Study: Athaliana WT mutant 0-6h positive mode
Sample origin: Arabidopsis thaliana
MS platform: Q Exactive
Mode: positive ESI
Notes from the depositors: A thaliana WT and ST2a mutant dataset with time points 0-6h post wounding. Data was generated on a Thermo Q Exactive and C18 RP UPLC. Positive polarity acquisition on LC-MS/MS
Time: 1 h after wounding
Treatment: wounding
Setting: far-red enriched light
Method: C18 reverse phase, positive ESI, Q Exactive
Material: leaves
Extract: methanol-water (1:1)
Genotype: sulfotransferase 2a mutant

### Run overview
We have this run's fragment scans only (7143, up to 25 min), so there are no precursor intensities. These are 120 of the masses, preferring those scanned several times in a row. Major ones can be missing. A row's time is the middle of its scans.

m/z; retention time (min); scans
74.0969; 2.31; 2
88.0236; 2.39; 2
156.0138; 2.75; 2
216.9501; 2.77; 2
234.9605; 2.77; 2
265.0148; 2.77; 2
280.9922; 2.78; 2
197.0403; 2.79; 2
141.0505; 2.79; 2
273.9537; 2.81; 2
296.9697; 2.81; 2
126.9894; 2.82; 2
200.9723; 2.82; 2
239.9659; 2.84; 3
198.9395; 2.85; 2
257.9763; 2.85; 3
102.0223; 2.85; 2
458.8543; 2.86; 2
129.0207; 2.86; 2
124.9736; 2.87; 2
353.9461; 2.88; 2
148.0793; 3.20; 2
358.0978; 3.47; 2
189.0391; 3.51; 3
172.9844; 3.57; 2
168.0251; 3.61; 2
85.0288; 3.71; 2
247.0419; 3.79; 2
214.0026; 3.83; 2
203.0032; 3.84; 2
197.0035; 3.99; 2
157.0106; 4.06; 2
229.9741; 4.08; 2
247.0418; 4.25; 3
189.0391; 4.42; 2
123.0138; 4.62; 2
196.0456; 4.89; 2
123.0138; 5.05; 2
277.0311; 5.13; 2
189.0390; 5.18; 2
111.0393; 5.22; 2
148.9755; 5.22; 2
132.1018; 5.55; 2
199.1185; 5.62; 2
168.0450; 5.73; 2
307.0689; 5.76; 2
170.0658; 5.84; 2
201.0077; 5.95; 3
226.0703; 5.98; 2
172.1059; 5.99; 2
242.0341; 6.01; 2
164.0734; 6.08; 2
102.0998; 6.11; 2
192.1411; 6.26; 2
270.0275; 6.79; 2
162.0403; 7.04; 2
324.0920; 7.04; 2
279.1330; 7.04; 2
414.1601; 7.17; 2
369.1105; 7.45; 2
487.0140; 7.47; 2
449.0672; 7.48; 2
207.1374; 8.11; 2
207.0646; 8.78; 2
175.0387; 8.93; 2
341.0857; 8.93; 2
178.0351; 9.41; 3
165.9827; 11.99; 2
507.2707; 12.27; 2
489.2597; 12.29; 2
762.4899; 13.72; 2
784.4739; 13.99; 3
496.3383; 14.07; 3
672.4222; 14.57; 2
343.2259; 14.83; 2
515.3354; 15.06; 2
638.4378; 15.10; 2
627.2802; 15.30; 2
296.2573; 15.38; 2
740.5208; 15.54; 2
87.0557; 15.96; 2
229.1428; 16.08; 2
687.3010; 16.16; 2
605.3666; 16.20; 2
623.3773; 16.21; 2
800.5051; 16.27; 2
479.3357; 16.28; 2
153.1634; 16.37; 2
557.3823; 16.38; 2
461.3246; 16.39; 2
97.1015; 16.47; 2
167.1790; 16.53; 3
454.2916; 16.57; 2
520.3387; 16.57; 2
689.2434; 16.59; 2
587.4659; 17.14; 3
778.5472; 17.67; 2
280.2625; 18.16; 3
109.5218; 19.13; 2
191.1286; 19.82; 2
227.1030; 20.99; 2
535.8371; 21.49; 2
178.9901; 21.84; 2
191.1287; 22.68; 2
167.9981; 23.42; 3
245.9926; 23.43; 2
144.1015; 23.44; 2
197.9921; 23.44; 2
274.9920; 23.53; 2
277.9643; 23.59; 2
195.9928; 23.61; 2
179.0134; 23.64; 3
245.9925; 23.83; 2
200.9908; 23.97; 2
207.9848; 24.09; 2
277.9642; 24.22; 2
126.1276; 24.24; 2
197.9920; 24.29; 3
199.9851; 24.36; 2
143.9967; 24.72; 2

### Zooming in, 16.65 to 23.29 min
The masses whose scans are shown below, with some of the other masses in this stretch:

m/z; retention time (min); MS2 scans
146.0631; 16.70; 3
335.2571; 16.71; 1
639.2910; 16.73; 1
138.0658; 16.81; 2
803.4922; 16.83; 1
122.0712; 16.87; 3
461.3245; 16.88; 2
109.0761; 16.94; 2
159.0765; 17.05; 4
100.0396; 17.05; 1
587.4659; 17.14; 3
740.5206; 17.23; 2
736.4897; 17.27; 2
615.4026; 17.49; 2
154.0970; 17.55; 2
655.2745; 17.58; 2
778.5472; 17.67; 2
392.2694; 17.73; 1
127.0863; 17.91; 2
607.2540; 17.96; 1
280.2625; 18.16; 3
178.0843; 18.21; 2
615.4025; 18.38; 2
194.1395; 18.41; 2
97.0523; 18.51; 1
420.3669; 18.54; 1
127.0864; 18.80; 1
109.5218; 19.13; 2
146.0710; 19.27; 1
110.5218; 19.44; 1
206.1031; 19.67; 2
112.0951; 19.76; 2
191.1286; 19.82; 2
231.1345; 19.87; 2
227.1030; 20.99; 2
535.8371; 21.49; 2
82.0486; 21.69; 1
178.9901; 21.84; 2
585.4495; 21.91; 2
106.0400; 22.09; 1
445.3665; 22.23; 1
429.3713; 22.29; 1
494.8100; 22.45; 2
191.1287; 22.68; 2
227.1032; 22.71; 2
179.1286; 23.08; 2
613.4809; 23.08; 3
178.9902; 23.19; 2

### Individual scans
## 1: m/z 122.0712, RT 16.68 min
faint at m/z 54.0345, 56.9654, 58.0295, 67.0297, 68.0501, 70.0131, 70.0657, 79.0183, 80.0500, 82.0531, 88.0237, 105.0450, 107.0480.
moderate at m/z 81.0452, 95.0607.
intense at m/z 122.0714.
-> Composition C6H8N3+; not identified further. Estimated probability 1.00.
Peak assignments: m/z 122.0714 C6H8N3+ (precursor); m/z 105.0450 C6H5N2+ loss of NH3; m/z 95.0607 C5H7N2+ loss of HCN; m/z 81.0452 C4H5N2+ loss of C2H3N; m/z 80.0500 C5H6N+ loss of CH2N2; m/z 68.0501 C4H6N+ loss of C2H2N2; m/z 67.0297 C3H3N2+ loss of C3H5N; m/z 54.0345 C3H4N+ loss of C3H4N2

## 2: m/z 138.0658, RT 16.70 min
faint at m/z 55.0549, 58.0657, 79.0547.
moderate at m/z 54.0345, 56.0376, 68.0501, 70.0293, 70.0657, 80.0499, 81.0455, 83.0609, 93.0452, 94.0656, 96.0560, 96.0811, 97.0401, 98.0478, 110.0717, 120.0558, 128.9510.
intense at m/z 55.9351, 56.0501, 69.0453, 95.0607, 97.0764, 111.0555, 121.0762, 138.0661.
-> Composition C6H8N3O+; not identified further. Estimated probability 0.99.
Peak assignments: m/z 138.0661 C6H8N3O+ (precursor); m/z 120.0558 C6H6N3+ loss of H2O; m/z 111.0555 C5H7N2O+ loss of HCN; m/z 110.0717 C5H8N3+ loss of CO; m/z 97.0401 C4H5N2O+ loss of C2H3N; m/z 96.0560 C4H6N3+ loss of C2H2O; m/z 95.0607 C5H7N2+ loss of HNCO; m/z 93.0452 C5H5N2+ loss of CH3NO; m/z 83.0609 C4H7N2+ loss of C2HNO; m/z 81.0455 C4H5N2+ loss of C2H3NO; m/z 80.0499 C5H6N+ loss of CH2N2O; m/z 70.0657 C4H8N+ loss of C2N2O; m/z 70.0293 C3H4NO+ loss of C3H4N2; m/z 69.0453 C3H5N2+ loss of C3H3NO; m/z 68.0501 C4H6N+ loss of C2H2N2O; m/z 56.0501 C3H6N+ loss of C3H2N2O; m/z 55.0549 C4H7+ loss of C2HN3O; m/z 54.0345 C3H4N+ loss of C3H4N2O

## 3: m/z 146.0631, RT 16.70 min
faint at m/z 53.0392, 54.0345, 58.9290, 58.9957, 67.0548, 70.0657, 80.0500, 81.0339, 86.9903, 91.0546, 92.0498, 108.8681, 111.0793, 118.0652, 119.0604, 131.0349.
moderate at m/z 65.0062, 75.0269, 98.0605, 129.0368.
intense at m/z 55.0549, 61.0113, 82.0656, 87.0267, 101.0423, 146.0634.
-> Composition C6H12NOS+; not identified further. Estimated probability 1.00.
Peak assignments: m/z 146.0634 C6H12NOS+ (precursor); m/z 129.0368 C6H9OS+ loss of NH3; m/z 101.0423 C5H9S+ loss of CH3NO; m/z 98.0605 C5H8NO+ loss of CH4S; m/z 87.0267 C4H7S+ loss of C2H5NO; m/z 82.0656 C5H8N+ loss of CH4OS; m/z 81.0339 C5H5O+; m/z 75.0269 C3H7S+ loss of C3H5NO; m/z 70.0657 C4H8N+ loss of C2H4OS; m/z 65.0062 CH5OS+ loss of C5H7N; m/z 61.0113 C2H5S+ loss of C4H7NO; m/z 58.9957 C2H3S+ loss of C4H9NO; m/z 55.0549 C4H7+ loss of C2H5NOS; m/z 53.0392 C4H5+ loss of C2H7NOS

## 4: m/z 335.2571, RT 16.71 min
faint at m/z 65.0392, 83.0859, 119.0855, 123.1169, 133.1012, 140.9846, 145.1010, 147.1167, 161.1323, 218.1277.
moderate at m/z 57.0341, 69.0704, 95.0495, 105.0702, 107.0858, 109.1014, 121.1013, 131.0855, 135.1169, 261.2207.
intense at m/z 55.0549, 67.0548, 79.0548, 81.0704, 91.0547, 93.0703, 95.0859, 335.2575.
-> Composition C21H35O3+; not identified further. Estimated probability 1.00.
Peak assignments: m/z 335.2575 C21H35O3+ (precursor); m/z 161.1323 C12H17+; m/z 147.1167 C11H15+; m/z 145.1010 C11H13+; m/z 135.1169 C10H15+; m/z 133.1012 C10H13+; m/z 131.0855 C10H11+; m/z 123.1169 C9H15+; m/z 121.1013 C9H13+; m/z 119.0855 C9H11+; m/z 109.1014 C8H13+; m/z 107.0858 C8H11+; m/z 105.0702 C8H9+; m/z 95.0859 C7H11+; m/z 95.0495 C6H7O+; m/z 93.0703 C7H9+; m/z 91.0547 C7H7+; m/z 83.0859 C6H11+; m/z 81.0704 C6H9+; m/z 79.0548 C6H7+; m/z 69.0704 C5H9+; m/z 67.0548 C5H7+; m/z 65.0392 C5H5+; m/z 57.0341 C3H5O+; m/z 55.0549 C4H7+

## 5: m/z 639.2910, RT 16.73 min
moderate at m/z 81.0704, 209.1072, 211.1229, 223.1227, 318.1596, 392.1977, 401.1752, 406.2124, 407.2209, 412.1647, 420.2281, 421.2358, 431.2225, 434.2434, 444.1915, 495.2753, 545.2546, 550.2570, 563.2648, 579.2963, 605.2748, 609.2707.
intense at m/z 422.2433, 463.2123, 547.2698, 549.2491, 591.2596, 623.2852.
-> Low-mass fragments fit 81.0704 C6H9+. Formula: undetermined. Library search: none.

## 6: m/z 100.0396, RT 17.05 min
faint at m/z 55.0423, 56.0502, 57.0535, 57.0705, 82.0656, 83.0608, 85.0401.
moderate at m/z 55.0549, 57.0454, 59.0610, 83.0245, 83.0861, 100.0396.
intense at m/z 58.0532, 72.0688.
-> Formula: undetermined. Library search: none.

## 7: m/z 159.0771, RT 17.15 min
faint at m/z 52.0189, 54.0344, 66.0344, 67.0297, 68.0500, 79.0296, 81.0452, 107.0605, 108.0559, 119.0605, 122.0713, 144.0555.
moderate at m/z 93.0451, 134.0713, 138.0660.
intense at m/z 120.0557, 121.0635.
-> Low-mass fragments fit 107.0605 C6H7N2+, 93.0451 C5H5N2+, 66.0344 C4H4N+. Formula: undetermined. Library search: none.

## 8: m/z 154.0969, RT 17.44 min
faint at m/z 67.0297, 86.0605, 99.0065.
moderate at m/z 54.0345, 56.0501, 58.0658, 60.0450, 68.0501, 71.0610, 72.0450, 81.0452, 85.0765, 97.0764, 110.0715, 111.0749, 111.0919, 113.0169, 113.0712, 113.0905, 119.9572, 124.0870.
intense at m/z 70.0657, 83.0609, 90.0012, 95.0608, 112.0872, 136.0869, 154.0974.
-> Likely formula C7H11N3O ([M+H]+, ion C7H12N3O+). Estimated probability 0.75.
Candidates for C7H11N3O [M+H]+, with the chance of each: N-Acetylhistamine, CC(=O)NCCc1c[nH]cn1, p=11%; C=NC=C(N=CC)NC(C)=O, p=3%; something else, p=86%
Peak assignments: m/z 154.0974 C7H12N3O+ (precursor); m/z 136.0869 C7H10N3+ loss of H2O; m/z 124.0870 C6H10N3+ loss of CH2O; m/z 113.0712 C5H9N2O+ loss of C2H3N; m/z 112.0872 C5H10N3+ loss of C2H2O; m/z 111.0919 C6H11N2+ loss of HNCO; m/z 110.0715 C5H8N3+ loss of C2H4O; m/z 97.0764 C5H9N2+ loss of C2H3NO; m/z 95.0608 C5H7N2+ loss of C2H5NO; m/z 86.0605 C4H8NO+ loss of C3H4N2; m/z 85.0765 C4H9N2+ loss of C3H3NO; m/z 83.0609 C4H7N2+ loss of C3H5NO; m/z 81.0452 C4H5N2+ loss of C3H7NO; m/z 72.0450 C3H6NO+ loss of C4H6N2; m/z 71.0610 C3H7N2+ loss of C4H5NO; m/z 70.0657 C4H8N+ loss of C3H4N2O; m/z 68.0501 C4H6N+ loss of C3H6N2O; m/z 67.0297 C3H3N2+ loss of C4H9NO; m/z 60.0450 C2H6NO+ loss of C5H6N2; m/z 58.0658 C3H8N+ loss of C4H4N2O; m/z 56.0501 C3H6N+ loss of C4H6N2O; m/z 54.0345 C3H4N+

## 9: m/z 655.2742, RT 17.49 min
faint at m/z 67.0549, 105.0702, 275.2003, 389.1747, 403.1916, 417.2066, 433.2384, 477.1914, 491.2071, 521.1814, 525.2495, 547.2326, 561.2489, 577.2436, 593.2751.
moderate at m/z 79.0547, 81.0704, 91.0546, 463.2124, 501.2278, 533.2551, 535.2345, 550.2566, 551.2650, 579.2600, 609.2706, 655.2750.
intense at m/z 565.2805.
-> Ion formula probably C36H39N4O8+. Estimated probability 0.63.
Peak assignments: m/z 655.2750 C36H39N4O8+ (precursor); m/z 609.2706 C35H37N4O6+ loss of CH2O2; m/z 579.2600 C34H35N4O5+ loss of C2H4O3; m/z 561.2489 C33H37O8+ loss of C3H2N4; m/z 550.2566 C30H36N3O7+; m/z 501.2278 C31H33O6+; m/z 491.2071 C29H31O7+; m/z 477.1914 C28H29O7+; m/z 417.2066 C27H29O4+; m/z 105.0702 C8H9+; m/z 91.0546 C7H7+; m/z 81.0704 C6H9+; m/z 79.0547 C6H7+; m/z 67.0549 C5H7+

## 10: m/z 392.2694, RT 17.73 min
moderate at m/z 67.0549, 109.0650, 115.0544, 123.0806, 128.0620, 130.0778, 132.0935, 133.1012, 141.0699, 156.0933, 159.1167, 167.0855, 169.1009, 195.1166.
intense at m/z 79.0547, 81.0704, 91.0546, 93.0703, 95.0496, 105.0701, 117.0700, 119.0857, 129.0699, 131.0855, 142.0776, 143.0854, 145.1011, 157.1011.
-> Low-mass fragments fit 159.1167 C12H15+, 157.1011 C12H13+, 145.1011 C11H13+, 143.0854 C11H11+, 141.0699 C11H9+, 133.1012 C10H13+, 131.0855 C10H11+, 129.0699 C10H9+, 123.0806 C8H11O+, 119.0857 C9H11+, 117.0700 C9H9+, 115.0544 C9H7+, 109.0650 C7H9O+, 105.0701 C8H9+, 95.0496 C6H7O+, 93.0703 C7H9+, 91.0546 C7H7+, 81.0704 C6H9+, 79.0547 C6H7+, 67.0549 C5H7+. Formula: undetermined. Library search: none.

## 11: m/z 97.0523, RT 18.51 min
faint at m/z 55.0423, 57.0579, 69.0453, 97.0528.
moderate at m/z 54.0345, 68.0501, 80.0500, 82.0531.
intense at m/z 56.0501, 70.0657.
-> Low-mass fragments fit 80.0500 C5H6N+, 68.0501 C4H6N+, 56.0501 C3H6N+, 54.0345 C3H4N+. Formula: undetermined. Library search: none.

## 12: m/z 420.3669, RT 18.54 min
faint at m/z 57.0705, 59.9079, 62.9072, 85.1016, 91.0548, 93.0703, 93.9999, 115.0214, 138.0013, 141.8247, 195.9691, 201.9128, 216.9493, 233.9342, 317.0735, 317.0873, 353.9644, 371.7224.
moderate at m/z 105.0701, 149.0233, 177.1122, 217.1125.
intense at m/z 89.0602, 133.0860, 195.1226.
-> Ion formula probably C23H50NO5+. Another ion of the same compound would help confirm this. Estimated probability 0.90.
Peak assignments: m/z 195.1226 C8H19O5+; m/z 105.0701 C8H9+; m/z 93.0703 C7H9+; m/z 91.0548 C7H7+; m/z 85.1016 C6H13+; m/z 57.0705 C4H9+

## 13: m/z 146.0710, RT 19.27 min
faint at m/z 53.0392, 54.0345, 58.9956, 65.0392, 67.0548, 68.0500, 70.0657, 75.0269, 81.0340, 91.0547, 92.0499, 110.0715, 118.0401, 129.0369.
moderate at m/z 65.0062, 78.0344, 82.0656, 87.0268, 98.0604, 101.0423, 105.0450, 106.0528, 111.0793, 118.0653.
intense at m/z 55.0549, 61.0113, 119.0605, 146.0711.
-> Neutral losses: HCN to 119.0605. Low-mass fragments fit 119.0605 C7H7N2+, 118.0653 C8H8N+, 118.0401 C6H4N3+, 110.0715 C5H8N3+, 105.0450 C6H5N2+, 92.0499 C6H6N+, 91.0547 C7H7+, 82.0656 C5H8N+, 81.0340 C5H5O+, 78.0344 C5H4N+, 70.0657 C4H8N+, 68.0500 C4H6N+, 67.0548 C5H7+, 65.0392 C5H5+, 55.0549 C4H7+, 54.0345 C3H4N+, 53.0392 C4H5+. Formula: undetermined. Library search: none.

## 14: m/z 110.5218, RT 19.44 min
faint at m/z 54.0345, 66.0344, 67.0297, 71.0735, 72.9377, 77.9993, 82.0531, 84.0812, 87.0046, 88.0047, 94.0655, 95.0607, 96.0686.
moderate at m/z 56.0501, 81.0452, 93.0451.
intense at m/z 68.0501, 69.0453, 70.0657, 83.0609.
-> Formula: undetermined. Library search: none.

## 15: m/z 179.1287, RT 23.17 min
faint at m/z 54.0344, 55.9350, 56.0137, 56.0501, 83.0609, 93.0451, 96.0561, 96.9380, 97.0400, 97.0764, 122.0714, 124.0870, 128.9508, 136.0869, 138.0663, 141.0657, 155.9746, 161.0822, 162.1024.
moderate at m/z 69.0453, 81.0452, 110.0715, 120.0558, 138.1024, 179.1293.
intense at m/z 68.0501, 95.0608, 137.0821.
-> Composition C9H15N4+; not identified further. Estimated probability 0.98.
Peak assignments: m/z 179.1293 C9H15N4+ (precursor); m/z 162.1024 C9H12N3+ loss of NH3; m/z 138.1024 C7H12N3+ loss of C2H3N; m/z 137.0821 C6H9N4+ loss of C3H6; m/z 136.0869 C7H10N3+ loss of C2H5N; m/z 124.0870 C6H10N3+ loss of C3H5N; m/z 122.0714 C6H8N3+ loss of C3H7N; m/z 120.0558 C6H6N3+ loss of C3H9N; m/z 110.0715 C5H8N3+ loss of C4H7N; m/z 97.0764 C5H9N2+ loss of C4H6N2; m/z 96.0561 C4H6N3+ loss of C5H9N; m/z 95.0608 C5H7N2+ loss of C4H8N2; m/z 93.0451 C5H5N2+ loss of C4H10N2; m/z 83.0609 C4H7N2+ loss of C5H8N2; m/z 81.0452 C4H5N2+ loss of C5H10N2; m/z 69.0453 C3H5N2+; m/z 68.0501 C4H6N+; m/z 56.0501 C3H6N+; m/z 54.0344 C3H4N+

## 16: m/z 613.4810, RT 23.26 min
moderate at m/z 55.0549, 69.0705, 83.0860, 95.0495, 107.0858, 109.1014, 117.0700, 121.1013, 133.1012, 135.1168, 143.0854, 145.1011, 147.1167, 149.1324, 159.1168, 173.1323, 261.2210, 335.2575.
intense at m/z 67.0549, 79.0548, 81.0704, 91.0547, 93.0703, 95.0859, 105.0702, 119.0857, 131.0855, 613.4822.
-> Likely formula C39H64O5 ([M+H]+, ion C39H65O5+). Estimated probability 0.98.
Peak assignments: m/z 613.4822 C39H65O5+ (precursor); m/z 261.2210 C18H29O+; m/z 173.1323 C13H17+; m/z 159.1168 C12H15+; m/z 149.1324 C11H17+; m/z 147.1167 C11H15+; m/z 145.1011 C11H13+; m/z 143.0854 C11H11+; m/z 135.1168 C10H15+; m/z 133.1012 C10H13+; m/z 131.0855 C10H11+; m/z 121.1013 C9H13+; m/z 119.0857 C9H11+; m/z 117.0700 C9H9+; m/z 109.1014 C8H13+; m/z 107.0858 C8H11+; m/z 105.0702 C8H9+; m/z 95.0859 C7H11+; m/z 95.0495 C6H7O+; m/z 93.0703 C7H9+; m/z 91.0547 C7H7+; m/z 83.0860 C6H11+; m/z 81.0704 C6H9+; m/z 79.0548 C6H7+; m/z 69.0705 C5H9+; m/z 67.0549 C5H7+; m/z 55.0549 C4H7+

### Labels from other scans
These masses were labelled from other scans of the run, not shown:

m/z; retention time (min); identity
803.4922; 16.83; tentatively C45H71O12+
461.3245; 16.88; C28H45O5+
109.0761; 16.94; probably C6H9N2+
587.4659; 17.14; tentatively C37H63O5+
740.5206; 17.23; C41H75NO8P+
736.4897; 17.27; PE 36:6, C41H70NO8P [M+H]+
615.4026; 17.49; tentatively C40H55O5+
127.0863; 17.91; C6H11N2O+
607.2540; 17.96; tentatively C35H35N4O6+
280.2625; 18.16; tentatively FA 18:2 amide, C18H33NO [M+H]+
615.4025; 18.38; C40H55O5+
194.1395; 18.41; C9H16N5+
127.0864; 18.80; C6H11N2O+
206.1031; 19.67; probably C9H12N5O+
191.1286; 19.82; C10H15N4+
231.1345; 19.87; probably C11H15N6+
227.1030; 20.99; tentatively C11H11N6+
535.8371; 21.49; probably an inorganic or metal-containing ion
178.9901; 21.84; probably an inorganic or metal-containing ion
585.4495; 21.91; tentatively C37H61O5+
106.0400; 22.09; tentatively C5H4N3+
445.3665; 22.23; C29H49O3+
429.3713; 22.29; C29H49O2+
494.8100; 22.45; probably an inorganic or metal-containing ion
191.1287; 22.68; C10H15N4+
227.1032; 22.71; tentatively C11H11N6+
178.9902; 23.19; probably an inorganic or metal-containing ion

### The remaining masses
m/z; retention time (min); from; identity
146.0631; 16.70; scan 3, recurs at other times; C6H12NOS+ (perhaps background, or a peak's tail)
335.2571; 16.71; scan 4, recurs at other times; C21H35O3+ (perhaps background, or a peak's tail)
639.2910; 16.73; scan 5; no label
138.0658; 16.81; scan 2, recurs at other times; C6H8N3O+ (perhaps background, or a peak's tail)
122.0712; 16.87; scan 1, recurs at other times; C6H8N3+ (perhaps background, or a peak's tail)
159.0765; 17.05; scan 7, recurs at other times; no label (perhaps background, or a peak's tail)
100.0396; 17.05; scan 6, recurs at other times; no label (perhaps background, or a peak's tail)
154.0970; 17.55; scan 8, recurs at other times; probably C7H11N3O [M+H]+ (perhaps background, or a peak's tail)
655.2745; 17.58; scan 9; tentatively C36H39N4O8+
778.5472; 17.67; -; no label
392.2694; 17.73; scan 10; no label
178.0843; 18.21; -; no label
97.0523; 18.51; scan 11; no label
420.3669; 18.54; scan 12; tentatively C23H50NO5+
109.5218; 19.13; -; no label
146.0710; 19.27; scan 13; no label
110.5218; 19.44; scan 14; no label
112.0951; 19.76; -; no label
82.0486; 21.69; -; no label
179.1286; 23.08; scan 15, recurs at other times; C9H15N4+ (perhaps background, or a peak's tail)
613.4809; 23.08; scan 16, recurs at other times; probably C39H64O5 [M+H]+ (perhaps background, or a peak's tail)